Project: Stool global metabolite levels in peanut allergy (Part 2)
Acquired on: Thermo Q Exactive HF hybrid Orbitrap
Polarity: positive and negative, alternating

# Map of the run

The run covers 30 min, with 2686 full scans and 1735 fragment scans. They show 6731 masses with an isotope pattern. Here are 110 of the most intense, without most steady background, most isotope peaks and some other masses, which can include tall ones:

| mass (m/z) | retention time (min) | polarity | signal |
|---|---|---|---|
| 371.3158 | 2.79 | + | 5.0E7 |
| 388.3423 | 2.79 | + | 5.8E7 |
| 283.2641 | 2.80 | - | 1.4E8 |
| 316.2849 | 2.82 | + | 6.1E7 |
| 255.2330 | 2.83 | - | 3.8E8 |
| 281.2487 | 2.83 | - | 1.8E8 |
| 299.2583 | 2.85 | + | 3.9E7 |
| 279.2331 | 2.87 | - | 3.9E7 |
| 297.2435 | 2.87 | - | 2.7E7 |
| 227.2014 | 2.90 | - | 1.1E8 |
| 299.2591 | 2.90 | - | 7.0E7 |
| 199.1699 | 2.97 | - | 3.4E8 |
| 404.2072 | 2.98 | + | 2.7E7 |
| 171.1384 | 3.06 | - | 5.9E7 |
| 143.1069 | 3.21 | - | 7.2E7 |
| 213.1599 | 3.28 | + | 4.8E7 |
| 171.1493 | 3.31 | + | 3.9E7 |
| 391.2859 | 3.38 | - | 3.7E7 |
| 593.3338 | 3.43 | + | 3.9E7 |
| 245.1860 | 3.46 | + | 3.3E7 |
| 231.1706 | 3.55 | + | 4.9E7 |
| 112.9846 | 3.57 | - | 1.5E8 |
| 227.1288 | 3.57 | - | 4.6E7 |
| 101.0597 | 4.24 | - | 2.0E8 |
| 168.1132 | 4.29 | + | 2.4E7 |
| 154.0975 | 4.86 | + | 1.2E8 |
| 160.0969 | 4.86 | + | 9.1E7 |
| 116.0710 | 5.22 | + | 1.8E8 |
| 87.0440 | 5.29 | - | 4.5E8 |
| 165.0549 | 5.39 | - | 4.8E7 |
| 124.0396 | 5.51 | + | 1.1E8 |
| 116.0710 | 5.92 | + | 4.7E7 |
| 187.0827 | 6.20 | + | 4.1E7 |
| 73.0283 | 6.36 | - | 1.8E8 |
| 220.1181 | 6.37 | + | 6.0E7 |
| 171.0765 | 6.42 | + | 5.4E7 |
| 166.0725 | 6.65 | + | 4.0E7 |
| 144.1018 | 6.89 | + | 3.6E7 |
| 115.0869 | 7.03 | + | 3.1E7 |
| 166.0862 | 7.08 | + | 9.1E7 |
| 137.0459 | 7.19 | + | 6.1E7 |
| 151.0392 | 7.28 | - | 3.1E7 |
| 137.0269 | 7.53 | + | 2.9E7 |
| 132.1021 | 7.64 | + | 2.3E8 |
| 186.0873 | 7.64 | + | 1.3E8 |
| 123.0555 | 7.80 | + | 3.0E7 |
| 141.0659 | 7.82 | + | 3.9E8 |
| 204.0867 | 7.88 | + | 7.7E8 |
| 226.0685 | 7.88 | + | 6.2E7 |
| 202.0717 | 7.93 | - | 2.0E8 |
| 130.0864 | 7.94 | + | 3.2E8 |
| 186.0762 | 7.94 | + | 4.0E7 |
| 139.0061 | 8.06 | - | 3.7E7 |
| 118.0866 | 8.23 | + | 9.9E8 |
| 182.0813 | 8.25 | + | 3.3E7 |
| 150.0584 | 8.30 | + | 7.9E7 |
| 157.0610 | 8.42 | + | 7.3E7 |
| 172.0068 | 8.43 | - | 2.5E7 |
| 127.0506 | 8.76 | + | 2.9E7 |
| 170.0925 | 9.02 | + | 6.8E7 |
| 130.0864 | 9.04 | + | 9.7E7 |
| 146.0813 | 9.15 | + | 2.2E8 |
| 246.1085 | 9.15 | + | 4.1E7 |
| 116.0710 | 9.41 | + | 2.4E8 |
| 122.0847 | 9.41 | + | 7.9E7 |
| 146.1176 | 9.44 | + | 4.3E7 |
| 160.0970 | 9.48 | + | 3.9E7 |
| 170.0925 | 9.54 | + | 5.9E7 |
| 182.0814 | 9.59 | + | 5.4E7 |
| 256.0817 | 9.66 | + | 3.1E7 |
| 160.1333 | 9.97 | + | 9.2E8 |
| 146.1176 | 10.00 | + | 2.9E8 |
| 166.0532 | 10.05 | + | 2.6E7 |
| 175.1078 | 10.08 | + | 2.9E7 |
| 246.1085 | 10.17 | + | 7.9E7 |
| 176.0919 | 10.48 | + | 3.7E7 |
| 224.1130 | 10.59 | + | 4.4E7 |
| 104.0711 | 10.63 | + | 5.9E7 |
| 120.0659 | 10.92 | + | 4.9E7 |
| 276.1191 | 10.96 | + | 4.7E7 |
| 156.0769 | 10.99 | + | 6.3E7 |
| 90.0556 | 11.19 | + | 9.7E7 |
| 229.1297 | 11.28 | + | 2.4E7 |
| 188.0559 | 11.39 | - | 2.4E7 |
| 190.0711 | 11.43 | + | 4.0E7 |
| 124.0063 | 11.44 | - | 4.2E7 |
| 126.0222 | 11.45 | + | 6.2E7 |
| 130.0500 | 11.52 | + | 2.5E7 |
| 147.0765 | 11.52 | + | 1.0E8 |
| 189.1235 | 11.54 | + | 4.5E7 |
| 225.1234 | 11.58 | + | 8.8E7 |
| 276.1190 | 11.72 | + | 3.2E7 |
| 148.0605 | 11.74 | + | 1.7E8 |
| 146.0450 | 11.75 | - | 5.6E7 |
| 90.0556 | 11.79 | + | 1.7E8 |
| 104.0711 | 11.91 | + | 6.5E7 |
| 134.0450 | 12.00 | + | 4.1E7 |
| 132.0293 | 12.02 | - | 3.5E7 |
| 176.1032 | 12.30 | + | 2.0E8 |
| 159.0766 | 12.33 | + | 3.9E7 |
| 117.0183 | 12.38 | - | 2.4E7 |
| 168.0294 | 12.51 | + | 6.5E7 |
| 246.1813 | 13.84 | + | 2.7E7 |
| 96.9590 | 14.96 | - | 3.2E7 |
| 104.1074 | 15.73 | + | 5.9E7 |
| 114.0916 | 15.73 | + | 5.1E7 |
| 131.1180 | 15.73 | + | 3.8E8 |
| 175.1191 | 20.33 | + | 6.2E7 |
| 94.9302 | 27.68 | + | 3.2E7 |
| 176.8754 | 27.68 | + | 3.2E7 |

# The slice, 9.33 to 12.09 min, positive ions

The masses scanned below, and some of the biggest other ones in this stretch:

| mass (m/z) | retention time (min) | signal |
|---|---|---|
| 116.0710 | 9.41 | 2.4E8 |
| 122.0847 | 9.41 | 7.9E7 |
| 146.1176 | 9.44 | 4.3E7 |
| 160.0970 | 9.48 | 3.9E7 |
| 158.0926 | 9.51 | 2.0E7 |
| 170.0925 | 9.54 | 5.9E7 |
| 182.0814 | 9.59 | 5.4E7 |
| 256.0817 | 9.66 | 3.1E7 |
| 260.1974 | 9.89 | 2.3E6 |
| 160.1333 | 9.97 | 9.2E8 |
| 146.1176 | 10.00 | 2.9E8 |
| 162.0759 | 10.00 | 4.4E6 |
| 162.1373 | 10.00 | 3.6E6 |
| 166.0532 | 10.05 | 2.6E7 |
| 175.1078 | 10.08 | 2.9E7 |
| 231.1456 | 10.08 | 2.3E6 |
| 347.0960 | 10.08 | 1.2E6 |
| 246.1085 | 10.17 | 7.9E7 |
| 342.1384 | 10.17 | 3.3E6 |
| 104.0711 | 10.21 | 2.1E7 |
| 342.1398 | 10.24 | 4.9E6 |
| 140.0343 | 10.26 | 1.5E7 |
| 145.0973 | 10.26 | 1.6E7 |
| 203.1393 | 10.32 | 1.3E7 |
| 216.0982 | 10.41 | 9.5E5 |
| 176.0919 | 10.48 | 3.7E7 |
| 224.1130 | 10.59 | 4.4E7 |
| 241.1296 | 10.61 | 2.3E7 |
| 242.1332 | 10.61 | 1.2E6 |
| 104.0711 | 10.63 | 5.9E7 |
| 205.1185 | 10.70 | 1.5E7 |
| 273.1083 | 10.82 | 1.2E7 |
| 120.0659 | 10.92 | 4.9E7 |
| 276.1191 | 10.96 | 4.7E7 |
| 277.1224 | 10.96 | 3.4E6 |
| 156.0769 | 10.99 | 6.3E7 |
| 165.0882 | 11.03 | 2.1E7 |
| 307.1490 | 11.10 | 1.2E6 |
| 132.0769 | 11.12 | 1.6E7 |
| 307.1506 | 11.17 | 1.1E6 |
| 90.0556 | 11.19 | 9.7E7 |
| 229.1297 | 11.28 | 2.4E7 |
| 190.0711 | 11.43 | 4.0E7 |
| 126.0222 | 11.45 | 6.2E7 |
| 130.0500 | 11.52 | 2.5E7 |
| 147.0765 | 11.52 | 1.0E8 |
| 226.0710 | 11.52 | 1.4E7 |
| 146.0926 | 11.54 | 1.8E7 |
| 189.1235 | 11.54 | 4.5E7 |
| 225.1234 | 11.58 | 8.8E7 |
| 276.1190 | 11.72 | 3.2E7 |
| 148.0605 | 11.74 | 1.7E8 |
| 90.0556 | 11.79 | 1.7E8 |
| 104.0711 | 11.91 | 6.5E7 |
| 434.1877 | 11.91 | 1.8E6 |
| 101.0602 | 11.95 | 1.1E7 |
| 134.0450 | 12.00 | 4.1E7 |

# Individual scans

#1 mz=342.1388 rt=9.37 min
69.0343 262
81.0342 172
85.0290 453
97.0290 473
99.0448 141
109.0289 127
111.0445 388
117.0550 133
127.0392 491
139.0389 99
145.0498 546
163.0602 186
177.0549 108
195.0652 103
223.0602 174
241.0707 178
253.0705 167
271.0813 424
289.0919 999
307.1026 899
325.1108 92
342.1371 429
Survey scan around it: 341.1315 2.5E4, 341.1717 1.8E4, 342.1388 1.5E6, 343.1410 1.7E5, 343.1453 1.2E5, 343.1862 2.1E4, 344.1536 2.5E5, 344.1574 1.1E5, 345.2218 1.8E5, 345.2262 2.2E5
Ion C12H24NO10+, likely [M+NH4]+ of C12H20O10; structure open.
Peaks: 342.1371 = precursor | 307.1026 = C12H19O9+ | 289.0919 = C12H17O8+ | 271.0813 = C12H15O7+ | 253.0705 = C12H13O6+ | 241.0707 = C11H13O6+ | 223.0602 = C11H11O5+ | 195.0652 = C10H11O4+ | 177.0549 = C10H9O3+ | 163.0602 = C6H11O5+ | 145.0498 = C6H9O4+ | 139.0389 = C7H7O3+ | 127.0392 = C6H7O3+ | 117.0550 = C5H9O3+ | 111.0445 = C6H7O2+ | 109.0289 = C6H5O2+ | 99.0448 = C5H7O2+ | 97.0290 = C5H5O2+ | 85.0290 = C4H5O2+ | 81.0342 = C5H5O+ | 69.0343 = C4H5O+

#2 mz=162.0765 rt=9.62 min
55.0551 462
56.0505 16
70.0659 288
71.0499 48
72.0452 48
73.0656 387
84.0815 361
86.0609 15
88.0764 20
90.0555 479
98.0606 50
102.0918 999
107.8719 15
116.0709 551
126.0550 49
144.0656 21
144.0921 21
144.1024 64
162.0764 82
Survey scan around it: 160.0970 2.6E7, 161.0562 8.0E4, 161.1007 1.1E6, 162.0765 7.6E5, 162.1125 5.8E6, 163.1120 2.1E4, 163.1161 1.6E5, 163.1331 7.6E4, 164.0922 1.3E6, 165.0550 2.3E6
Ion C6H12NO4+, likely [M+H]+ of C6H11NO4; structure open. Class: Carboxylic acids and derivatives.
Peaks: 162.0764 = precursor | 126.0550 = C6H8NO2+ | 116.0709 = C5H10NO2+ | 98.0606 = C5H8NO+ | 90.0555 = C3H8NO2+ | 84.0815 = C5H10N+ | 73.0656 = C4H9O+ | 72.0452 = C3H6NO+ | 71.0499 = C4H7O+ | 70.0659 = C4H8N+ | 55.0551 = C4H7+

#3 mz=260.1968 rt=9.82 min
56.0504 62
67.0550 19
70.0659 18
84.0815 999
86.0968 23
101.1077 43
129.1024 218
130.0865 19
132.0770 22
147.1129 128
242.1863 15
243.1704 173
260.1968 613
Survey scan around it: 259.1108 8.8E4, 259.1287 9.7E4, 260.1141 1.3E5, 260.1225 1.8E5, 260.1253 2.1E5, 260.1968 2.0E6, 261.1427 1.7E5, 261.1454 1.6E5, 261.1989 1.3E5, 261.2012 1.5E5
Putatively H-Lys-Leu-OH (C12H25N3O3, [M+H]+): CC(C)CC(NC(=O)C(N)CCCCN)C(=O)O No standard was run, so an isomer is possible. (Organic acids and derivatives / Carboxylic acids and derivatives).
Peaks: 260.1968 = precursor | 243.1704 = C12H23N2O3+ | 242.1863 = C12H24N3O2+ | 147.1129 = C6H15N2O2+ | 130.0865 = C6H12NO2+ | 129.1024 = C6H13N2O+ | 101.1077 = C5H13N2+ | 86.0968 = C5H12N+ | 84.0815 = C5H10N+ | 67.0550 = C5H7+ | 56.0504 = C3H6N+

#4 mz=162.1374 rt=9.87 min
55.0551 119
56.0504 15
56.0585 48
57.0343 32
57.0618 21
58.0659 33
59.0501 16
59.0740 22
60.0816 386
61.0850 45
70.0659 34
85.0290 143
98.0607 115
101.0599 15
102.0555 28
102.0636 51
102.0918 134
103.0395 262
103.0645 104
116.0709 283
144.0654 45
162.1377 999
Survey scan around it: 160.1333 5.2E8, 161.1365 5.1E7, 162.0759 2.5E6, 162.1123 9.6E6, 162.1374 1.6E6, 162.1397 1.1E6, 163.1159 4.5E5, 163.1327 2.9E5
Fragments with one fitting formula: 102.0918 C5H12NO+. Formula: undetermined. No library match. The spectrum may be mixed.

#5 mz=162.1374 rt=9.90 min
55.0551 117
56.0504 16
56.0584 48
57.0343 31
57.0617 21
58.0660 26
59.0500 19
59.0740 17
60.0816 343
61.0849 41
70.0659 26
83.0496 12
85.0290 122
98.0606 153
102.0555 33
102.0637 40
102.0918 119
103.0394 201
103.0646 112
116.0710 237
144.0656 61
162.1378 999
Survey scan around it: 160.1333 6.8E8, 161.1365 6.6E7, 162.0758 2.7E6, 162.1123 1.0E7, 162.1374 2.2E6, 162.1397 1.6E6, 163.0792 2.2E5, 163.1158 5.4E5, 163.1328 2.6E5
Mass differences fit C3H9N to 103.0646. Fragments with one fitting formula: 102.0918 C5H12NO+. Formula: undetermined. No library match. The spectrum may be mixed.

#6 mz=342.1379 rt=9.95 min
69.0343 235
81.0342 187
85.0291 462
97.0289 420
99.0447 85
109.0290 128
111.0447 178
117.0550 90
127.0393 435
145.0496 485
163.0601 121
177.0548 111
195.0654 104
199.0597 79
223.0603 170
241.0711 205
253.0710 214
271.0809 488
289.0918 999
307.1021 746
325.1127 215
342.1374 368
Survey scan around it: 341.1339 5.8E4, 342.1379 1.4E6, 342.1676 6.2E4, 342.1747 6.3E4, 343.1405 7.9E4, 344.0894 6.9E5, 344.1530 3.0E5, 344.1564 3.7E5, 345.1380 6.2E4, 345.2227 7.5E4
Ion C12H24NO10+, likely [M+NH4]+ of C12H20O10; structure open.
Peaks: 342.1374 = precursor | 325.1127 = C12H21O10+ | 307.1021 = C12H19O9+ | 289.0918 = C12H17O8+ | 271.0809 = C12H15O7+ | 253.0710 = C12H13O6+ | 241.0711 = C11H13O6+ | 223.0603 = C11H11O5+ | 199.0597 = C9H11O5+ | 195.0654 = C10H11O4+ | 177.0548 = C10H9O3+ | 163.0601 = C6H11O5+ | 145.0496 = C6H9O4+ | 127.0393 = C6H7O3+ | 117.0550 = C5H9O3+ | 111.0447 = C6H7O2+ | 109.0290 = C6H5O2+ | 99.0447 = C5H7O2+ | 97.0289 = C5H5O2+ | 85.0291 = C4H5O2+ | 81.0342 = C5H5O+ | 69.0343 = C4H5O+

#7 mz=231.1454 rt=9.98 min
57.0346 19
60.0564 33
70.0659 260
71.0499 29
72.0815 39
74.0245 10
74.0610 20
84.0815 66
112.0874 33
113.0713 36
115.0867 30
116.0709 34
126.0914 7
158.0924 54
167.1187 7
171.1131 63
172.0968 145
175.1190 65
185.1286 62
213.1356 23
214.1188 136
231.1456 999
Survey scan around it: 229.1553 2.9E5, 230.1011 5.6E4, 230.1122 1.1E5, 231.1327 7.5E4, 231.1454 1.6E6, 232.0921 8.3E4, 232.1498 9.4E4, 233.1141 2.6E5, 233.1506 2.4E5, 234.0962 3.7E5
Ion C9H19N4O3+, likely [M+H]+ of C9H18N4O3; structure open. Class: Carboxylic acids and derivatives.
Peaks: 231.1456 = precursor | 214.1188 = C9H16N3O3+ | 213.1356 = C9H17N4O2+ | 175.1190 = C6H15N4O2+ | 172.0968 = C8H14NO3+ | 171.1131 = C8H15N2O2+ | 158.0924 = C6H12N3O2+ | 116.0709 = C5H10NO2+ | 115.0867 = C5H11N2O+ | 113.0713 = C5H9N2O+ | 112.0874 = C5H10N3+ | 84.0815 = C5H10N+ | 74.0610 = C3H8NO+ | 72.0815 = C4H10N+ | 71.0499 = C4H7O+ | 70.0659 = C4H8N+ | 57.0346 = C3H5O+

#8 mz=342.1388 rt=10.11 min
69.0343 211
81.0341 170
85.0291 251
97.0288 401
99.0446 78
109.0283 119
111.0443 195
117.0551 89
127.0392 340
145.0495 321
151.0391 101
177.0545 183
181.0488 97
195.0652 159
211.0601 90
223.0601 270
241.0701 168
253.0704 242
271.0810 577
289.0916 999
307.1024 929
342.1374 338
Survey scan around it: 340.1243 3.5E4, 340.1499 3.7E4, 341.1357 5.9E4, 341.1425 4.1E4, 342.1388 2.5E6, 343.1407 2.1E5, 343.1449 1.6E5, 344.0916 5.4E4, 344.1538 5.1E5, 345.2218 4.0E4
Ion C12H24NO10+, likely [M+NH4]+ of C12H20O10; structure open.
Peaks: 342.1374 = precursor | 307.1024 = C12H19O9+ | 289.0916 = C12H17O8+ | 271.0810 = C12H15O7+ | 253.0704 = C12H13O6+ | 241.0701 = C11H13O6+ | 223.0601 = C11H11O5+ | 211.0601 = C10H11O5+ | 195.0652 = C10H11O4+ | 177.0545 = C10H9O3+ | 151.0391 = C8H7O3+ | 145.0495 = C6H9O4+ | 127.0392 = C6H7O3+ | 117.0551 = C5H9O3+ | 111.0443 = C6H7O2+ | 109.0283 = C6H5O2+ | 99.0446 = C5H7O2+ | 97.0288 = C5H5O2+ | 85.0291 = C4H5O2+ | 81.0341 = C5H5O+ | 69.0343 = C4H5O+

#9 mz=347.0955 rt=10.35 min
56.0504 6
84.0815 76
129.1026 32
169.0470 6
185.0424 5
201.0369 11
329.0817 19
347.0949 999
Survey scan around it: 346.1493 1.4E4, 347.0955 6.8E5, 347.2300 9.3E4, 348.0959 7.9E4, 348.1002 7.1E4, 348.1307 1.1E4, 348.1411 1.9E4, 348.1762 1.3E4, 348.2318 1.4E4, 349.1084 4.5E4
Mass differences fit C6H10O4 to 201.0369. Fragments with one fitting formula: 129.1026 C6H13N2O+, 84.0815 C5H10N+, 56.0504 C3H6N+. Possible markers: 84.0815 (lysine or pipecolate immonium). Tentative formulas, best first: C13H16N4NaO6+ 0.15. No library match.

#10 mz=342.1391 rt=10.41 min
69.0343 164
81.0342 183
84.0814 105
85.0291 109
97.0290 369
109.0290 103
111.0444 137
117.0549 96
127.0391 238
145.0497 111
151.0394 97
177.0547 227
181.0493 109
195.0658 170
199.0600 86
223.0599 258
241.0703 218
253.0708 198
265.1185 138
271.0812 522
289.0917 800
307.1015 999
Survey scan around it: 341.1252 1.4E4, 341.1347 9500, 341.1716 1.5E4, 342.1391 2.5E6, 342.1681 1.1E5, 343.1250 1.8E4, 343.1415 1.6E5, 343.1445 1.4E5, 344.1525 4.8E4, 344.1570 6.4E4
Ion C12H24NO10+, likely [M+NH4]+ of C12H20O10; structure open.
Peaks: 307.1015 = C12H19O9+ | 289.0917 = C12H17O8+ | 271.0812 = C12H15O7+ | 253.0708 = C12H13O6+ | 241.0703 = C11H13O6+ | 223.0599 = C11H11O5+ | 199.0600 = C9H11O5+ | 195.0658 = C10H11O4+ | 181.0493 = C9H9O4+ | 177.0547 = C10H9O3+ | 151.0394 = C8H7O3+ | 145.0497 = C6H9O4+ | 127.0391 = C6H7O3+ | 117.0549 = C5H9O3+ | 111.0444 = C6H7O2+ | 109.0290 = C6H5O2+ | 97.0290 = C5H5O2+ | 85.0291 = C4H5O2+ | 81.0342 = C5H5O+ | 69.0343 = C4H5O+

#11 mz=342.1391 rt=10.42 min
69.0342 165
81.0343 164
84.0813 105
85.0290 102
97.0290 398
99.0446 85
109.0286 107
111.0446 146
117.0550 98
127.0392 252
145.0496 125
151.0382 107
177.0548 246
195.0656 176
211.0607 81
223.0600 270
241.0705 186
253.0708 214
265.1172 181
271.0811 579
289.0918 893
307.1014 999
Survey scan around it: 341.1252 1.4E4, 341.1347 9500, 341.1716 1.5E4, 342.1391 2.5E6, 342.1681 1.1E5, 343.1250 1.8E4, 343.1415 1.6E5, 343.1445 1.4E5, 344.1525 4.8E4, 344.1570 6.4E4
Ion C12H24NO10+, likely [M+NH4]+ of C12H20O10; structure open.
Peaks: 289.0918 = C12H17O8+ | 271.0811 = C12H15O7+ | 253.0708 = C12H13O6+ | 241.0705 = C11H13O6+ | 223.0600 = C11H11O5+ | 211.0607 = C10H11O5+ | 195.0656 = C10H11O4+ | 177.0548 = C10H9O3+ | 145.0496 = C6H9O4+ | 127.0392 = C6H7O3+ | 117.0550 = C5H9O3+ | 111.0446 = C6H7O2+ | 109.0286 = C6H5O2+ | 99.0446 = C5H7O2+ | 97.0290 = C5H5O2+ | 85.0290 = C4H5O2+ | 81.0343 = C5H5O+ | 69.0342 = C4H5O+

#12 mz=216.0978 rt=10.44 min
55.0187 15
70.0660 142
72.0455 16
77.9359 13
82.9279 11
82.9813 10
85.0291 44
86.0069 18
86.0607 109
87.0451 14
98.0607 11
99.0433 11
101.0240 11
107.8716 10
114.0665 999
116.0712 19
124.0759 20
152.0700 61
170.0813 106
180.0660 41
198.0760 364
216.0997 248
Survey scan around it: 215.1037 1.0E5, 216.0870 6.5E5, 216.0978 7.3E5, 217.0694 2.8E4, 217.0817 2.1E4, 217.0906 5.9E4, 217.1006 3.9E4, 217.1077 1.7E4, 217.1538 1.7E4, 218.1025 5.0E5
Fragments with one fitting formula: 114.0665 C4H8N3O+, 86.0607 C4H8NO+, 70.0660 C4H8N+. Formula: undetermined. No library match.

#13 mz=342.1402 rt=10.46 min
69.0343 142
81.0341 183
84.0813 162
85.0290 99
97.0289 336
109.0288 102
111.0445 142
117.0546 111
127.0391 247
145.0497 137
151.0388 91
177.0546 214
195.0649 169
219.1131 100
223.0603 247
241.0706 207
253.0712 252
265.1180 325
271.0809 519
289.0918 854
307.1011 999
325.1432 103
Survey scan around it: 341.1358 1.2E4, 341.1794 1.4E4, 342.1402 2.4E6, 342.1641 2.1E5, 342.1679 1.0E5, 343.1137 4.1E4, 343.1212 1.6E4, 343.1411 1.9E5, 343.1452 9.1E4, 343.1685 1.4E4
Ion C12H24NO10+, likely [M+NH4]+ of C12H20O10; structure open.
Peaks: 289.0918 = C12H17O8+ | 271.0809 = C12H15O7+ | 253.0712 = C12H13O6+ | 241.0706 = C11H13O6+ | 223.0603 = C11H11O5+ | 195.0649 = C10H11O4+ | 177.0546 = C10H9O3+ | 151.0388 = C8H7O3+ | 145.0497 = C6H9O4+ | 127.0391 = C6H7O3+ | 117.0546 = C5H9O3+ | 111.0445 = C6H7O2+ | 109.0288 = C6H5O2+ | 97.0289 = C5H5O2+ | 85.0290 = C4H5O2+ | 81.0341 = C5H5O+ | 69.0343 = C4H5O+

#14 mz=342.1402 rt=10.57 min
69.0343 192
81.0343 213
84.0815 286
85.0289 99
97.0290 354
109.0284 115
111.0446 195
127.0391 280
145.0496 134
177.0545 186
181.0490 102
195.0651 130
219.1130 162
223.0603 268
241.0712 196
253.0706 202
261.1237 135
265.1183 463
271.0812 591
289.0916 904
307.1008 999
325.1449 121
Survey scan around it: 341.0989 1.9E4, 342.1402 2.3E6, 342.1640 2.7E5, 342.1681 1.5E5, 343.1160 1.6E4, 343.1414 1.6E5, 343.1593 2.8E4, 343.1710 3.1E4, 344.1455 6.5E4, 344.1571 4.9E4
Best ion formula, uncertain: C12H24NO10+.
Peaks: 289.0916 = C12H17O8+ | 271.0812 = C12H15O7+ | 253.0706 = C12H13O6+ | 241.0712 = C11H13O6+ | 223.0603 = C11H11O5+ | 195.0651 = C10H11O4+ | 181.0490 = C9H9O4+ | 177.0545 = C10H9O3+ | 145.0496 = C6H9O4+ | 127.0391 = C6H7O3+ | 111.0446 = C6H7O2+ | 109.0284 = C6H5O2+ | 97.0290 = C5H5O2+ | 85.0289 = C4H5O2+ | 81.0343 = C5H5O+ | 69.0343 = C4H5O+

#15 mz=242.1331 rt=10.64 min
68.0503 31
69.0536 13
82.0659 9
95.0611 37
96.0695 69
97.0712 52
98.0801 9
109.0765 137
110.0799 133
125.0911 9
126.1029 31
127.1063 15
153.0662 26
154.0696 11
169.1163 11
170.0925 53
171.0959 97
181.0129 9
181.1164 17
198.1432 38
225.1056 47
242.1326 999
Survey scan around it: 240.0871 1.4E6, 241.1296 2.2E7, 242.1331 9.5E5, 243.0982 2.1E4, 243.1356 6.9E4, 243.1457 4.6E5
The ion is C10H17N4O3+. The selected precursor is its M+1 isotope peak.

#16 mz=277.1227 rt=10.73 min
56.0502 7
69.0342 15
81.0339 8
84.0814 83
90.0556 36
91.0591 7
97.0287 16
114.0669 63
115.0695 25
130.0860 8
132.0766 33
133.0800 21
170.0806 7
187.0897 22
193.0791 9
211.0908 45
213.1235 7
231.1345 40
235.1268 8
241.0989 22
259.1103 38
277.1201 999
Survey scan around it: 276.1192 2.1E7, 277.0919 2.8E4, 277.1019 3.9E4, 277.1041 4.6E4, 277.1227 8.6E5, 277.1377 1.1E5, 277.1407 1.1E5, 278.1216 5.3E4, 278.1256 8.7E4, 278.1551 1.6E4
Best ion formula, uncertain: C10H18N3O6+. The selected precursor is its M+1 isotope peak.

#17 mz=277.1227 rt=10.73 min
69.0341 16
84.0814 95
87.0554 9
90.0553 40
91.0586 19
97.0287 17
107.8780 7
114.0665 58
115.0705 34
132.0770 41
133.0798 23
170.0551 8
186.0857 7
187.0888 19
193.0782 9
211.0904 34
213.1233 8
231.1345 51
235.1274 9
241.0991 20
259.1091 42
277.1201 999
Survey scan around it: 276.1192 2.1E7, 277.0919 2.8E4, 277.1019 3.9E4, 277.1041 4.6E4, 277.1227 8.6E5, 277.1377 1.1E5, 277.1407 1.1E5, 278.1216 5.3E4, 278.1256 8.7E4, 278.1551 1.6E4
Best ion formula, uncertain: C10H18N3O6+. The selected precursor is its M+1 isotope peak.

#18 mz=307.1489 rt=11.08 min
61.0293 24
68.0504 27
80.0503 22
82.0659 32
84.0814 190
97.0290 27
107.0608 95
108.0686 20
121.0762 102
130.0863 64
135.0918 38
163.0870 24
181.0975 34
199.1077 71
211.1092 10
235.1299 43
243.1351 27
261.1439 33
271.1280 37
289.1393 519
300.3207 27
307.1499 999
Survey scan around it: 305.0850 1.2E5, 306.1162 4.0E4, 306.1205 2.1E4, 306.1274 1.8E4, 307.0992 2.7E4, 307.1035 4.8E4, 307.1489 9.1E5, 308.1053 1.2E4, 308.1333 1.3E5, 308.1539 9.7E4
Ion C12H23N2O7+, likely [M+H]+ of C12H22N2O7; structure open. This scan alone may not settle the call.
Peaks: 307.1499 = precursor | 289.1393 = C12H21N2O6+ | 271.1280 = C12H19N2O5+ | 261.1439 = C11H21N2O5+ | 243.1351 = C11H19N2O4+ | 235.1299 = C9H19N2O5+ | 199.1077 = C9H15N2O3+ | 181.0975 = C9H13N2O2+ | 163.0870 = C9H11N2O+ | 135.0918 = C8H11N2+ | 130.0863 = C6H12NO2+ | 121.0762 = C7H9N2+ | 107.0608 = C6H7N2+ | 97.0290 = C5H5O2+ | 84.0814 = C5H10N+ | 82.0659 = C5H8N+ | 80.0503 = C5H6N+ | 68.0504 = C4H6N+ | 61.0293 = C2H5O2+

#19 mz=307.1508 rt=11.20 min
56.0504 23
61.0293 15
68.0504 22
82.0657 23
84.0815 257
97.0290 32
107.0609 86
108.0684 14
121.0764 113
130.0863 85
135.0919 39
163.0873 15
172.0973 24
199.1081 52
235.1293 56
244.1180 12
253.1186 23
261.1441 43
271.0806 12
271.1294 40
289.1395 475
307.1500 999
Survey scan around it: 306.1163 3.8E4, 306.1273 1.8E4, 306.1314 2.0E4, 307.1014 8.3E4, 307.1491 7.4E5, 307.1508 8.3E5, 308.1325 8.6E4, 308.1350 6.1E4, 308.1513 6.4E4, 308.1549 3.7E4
Ion C12H23N2O7+, likely [M+H]+ of C12H22N2O7; structure open. This scan alone may not settle the call.
Peaks: 307.1500 = precursor | 289.1395 = C12H21N2O6+ | 271.1294 = C12H19N2O5+ | 261.1441 = C11H21N2O5+ | 253.1186 = C12H17N2O4+ | 235.1293 = C9H19N2O5+ | 199.1081 = C9H15N2O3+ | 172.0973 = C8H14NO3+ | 135.0919 = C8H11N2+ | 130.0863 = C6H12NO2+ | 121.0764 = C7H9N2+ | 107.0609 = C6H7N2+ | 97.0290 = C5H5O2+ | 84.0815 = C5H10N+ | 82.0657 = C5H8N+ | 68.0504 = C4H6N+ | 56.0504 = C3H6N+

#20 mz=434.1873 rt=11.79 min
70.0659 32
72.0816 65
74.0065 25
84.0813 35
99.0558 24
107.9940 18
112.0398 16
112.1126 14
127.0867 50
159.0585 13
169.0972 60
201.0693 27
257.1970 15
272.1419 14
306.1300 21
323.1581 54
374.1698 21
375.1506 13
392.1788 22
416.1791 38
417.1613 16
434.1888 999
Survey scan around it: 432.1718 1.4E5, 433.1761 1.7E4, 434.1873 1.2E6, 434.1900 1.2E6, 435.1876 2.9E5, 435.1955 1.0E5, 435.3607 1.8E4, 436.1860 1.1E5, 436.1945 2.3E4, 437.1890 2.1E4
Ion C17H32N5O4S2+, likely [M+H]+ of C17H31N5O4S2; structure open. Class: Carboxylic acids and derivatives.
Peaks: 434.1888 = precursor | 417.1613 = C17H29N4O4S2+ | 416.1791 = C17H30N5O3S2+ | 392.1788 = C15H30N5O3S2+ | 374.1698 = C15H28N5O2S2+ | 323.1581 = C12H27N4O2S2+ | 306.1300 = C12H24N3O2S2+ | 272.1419 = C12H22N3O2S+ | 257.1970 = C12H25N4O2+ | 169.0972 = C8H13N2O2+ | 159.0585 = C6H11N2OS+ | 127.0867 = C6H11N2O+ | 112.1126 = C7H14N+ | 112.0398 = C5H6NO2+ | 107.9940 = C2H6NS2+ | 99.0558 = C4H7N2O+ | 84.0813 = C5H10N+ | 74.0065 = C2H4NS+ | 72.0816 = C4H10N+ | 70.0659 = C4H8N+

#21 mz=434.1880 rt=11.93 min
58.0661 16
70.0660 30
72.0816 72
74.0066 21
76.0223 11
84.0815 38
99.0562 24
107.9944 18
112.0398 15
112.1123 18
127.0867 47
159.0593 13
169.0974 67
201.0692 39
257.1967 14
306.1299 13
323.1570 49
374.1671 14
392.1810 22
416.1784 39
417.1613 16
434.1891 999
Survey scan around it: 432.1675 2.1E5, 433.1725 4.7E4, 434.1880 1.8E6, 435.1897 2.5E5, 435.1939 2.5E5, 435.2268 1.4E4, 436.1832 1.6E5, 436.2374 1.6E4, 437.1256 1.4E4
Ion C17H32N5O4S2+, likely [M+H]+ of C17H31N5O4S2; structure open. Class: Carboxylic acids and derivatives.
Peaks: 434.1891 = precursor | 417.1613 = C17H29N4O4S2+ | 416.1784 = C17H30N5O3S2+ | 374.1671 = C15H28N5O2S2+ | 323.1570 = C12H27N4O2S2+ | 306.1299 = C12H24N3O2S2+ | 257.1967 = C12H25N4O2+ | 201.0692 = C8H13N2O2S+ | 169.0974 = C8H13N2O2+ | 159.0593 = C6H11N2OS+ | 127.0867 = C6H11N2O+ | 112.1123 = C7H14N+ | 112.0398 = C5H6NO2+ | 107.9944 = C2H6NS2+ | 99.0562 = C4H7N2O+ | 84.0815 = C5H10N+ | 76.0223 = C2H6NS+ | 74.0066 = C2H4NS+ | 72.0816 = C4H10N+ | 70.0660 = C4H8N+ | 58.0661 = C3H8N+

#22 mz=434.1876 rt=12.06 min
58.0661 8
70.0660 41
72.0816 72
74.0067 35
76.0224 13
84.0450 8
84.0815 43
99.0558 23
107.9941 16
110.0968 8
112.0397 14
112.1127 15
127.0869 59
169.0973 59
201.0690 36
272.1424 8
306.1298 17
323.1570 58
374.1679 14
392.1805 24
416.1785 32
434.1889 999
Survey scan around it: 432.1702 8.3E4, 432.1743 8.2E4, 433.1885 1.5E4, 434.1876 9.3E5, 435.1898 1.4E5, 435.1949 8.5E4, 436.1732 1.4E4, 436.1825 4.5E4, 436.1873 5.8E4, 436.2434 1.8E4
Ion C17H32N5O4S2+, likely [M+H]+ of C17H31N5O4S2; structure open.
Peaks: 434.1889 = precursor | 416.1785 = C17H30N5O3S2+ | 374.1679 = C15H28N5O2S2+ | 323.1570 = C12H27N4O2S2+ | 306.1298 = C12H24N3O2S2+ | 272.1424 = C12H22N3O2S+ | 201.0690 = C8H13N2O2S+ | 169.0973 = C8H13N2O2+ | 127.0869 = C6H11N2O+ | 112.1127 = C7H14N+ | 112.0397 = C5H6NO2+ | 110.0968 = C7H12N+ | 107.9941 = C2H6NS2+ | 99.0558 = C4H7N2O+ | 84.0815 = C5H10N+ | 84.0450 = C4H6NO+ | 76.0224 = C2H6NS+ | 74.0067 = C2H4NS+ | 72.0816 = C4H10N+ | 70.0660 = C4H8N+ | 58.0661 = C3H8N+

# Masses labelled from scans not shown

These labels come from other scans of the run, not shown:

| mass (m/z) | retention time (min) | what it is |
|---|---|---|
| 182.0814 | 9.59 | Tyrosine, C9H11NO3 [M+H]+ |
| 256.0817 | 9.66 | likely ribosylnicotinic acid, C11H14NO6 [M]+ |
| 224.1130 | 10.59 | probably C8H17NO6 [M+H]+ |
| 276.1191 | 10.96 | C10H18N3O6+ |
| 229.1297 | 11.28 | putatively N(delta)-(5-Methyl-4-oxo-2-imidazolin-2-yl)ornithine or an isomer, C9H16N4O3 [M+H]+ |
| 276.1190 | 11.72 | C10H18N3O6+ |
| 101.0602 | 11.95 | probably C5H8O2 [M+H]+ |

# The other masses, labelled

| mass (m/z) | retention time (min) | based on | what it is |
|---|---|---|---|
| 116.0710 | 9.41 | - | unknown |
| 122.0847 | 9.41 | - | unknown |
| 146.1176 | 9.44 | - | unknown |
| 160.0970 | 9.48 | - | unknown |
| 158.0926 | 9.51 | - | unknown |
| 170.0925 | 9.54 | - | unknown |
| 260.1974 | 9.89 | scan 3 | putatively H-Lys-Leu-OH or an isomer, C12H25N3O3 [M+H]+ |
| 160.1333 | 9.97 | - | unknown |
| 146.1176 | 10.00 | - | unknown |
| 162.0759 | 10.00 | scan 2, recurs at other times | probably C6H11NO4 [M+H]+ (perhaps background, or a peak's tail) |
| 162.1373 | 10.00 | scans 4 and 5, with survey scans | probably an isotope peak of 160.1333 |
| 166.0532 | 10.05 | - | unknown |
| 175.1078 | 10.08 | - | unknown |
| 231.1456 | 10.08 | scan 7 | probably C9H18N4O3 [M+H]+ |
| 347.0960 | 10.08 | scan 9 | unknown |
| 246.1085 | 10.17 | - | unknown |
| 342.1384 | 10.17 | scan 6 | probably C12H20O10 [M+NH4]+ |
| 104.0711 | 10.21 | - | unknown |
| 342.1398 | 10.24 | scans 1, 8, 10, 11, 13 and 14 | probably C12H20O10 [M+NH4]+ |
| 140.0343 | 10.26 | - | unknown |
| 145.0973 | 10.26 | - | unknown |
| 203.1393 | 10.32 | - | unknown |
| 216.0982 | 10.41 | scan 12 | unknown |
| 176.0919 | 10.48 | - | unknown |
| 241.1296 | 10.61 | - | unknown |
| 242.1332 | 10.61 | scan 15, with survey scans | probably an isotope peak of 241.1296 |
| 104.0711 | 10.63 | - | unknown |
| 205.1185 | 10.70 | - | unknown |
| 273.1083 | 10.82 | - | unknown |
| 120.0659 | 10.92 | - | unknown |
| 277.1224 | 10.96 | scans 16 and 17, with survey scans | probably an isotope peak of 276.1191 |
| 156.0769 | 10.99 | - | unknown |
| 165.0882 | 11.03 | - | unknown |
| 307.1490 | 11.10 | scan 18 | probably C12H22N2O7 [M+H]+ |
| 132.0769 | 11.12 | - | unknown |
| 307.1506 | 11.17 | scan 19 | probably C12H22N2O7 [M+H]+ |
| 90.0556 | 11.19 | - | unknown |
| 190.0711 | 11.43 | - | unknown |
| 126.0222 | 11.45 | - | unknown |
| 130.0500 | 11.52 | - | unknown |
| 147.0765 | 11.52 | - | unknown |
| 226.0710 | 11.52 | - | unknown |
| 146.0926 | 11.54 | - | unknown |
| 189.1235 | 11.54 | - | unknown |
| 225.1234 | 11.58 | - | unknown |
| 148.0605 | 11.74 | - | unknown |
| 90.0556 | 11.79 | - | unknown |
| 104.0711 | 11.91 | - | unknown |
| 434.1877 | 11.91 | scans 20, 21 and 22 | probably C17H31N5O4S2 [M+H]+ |
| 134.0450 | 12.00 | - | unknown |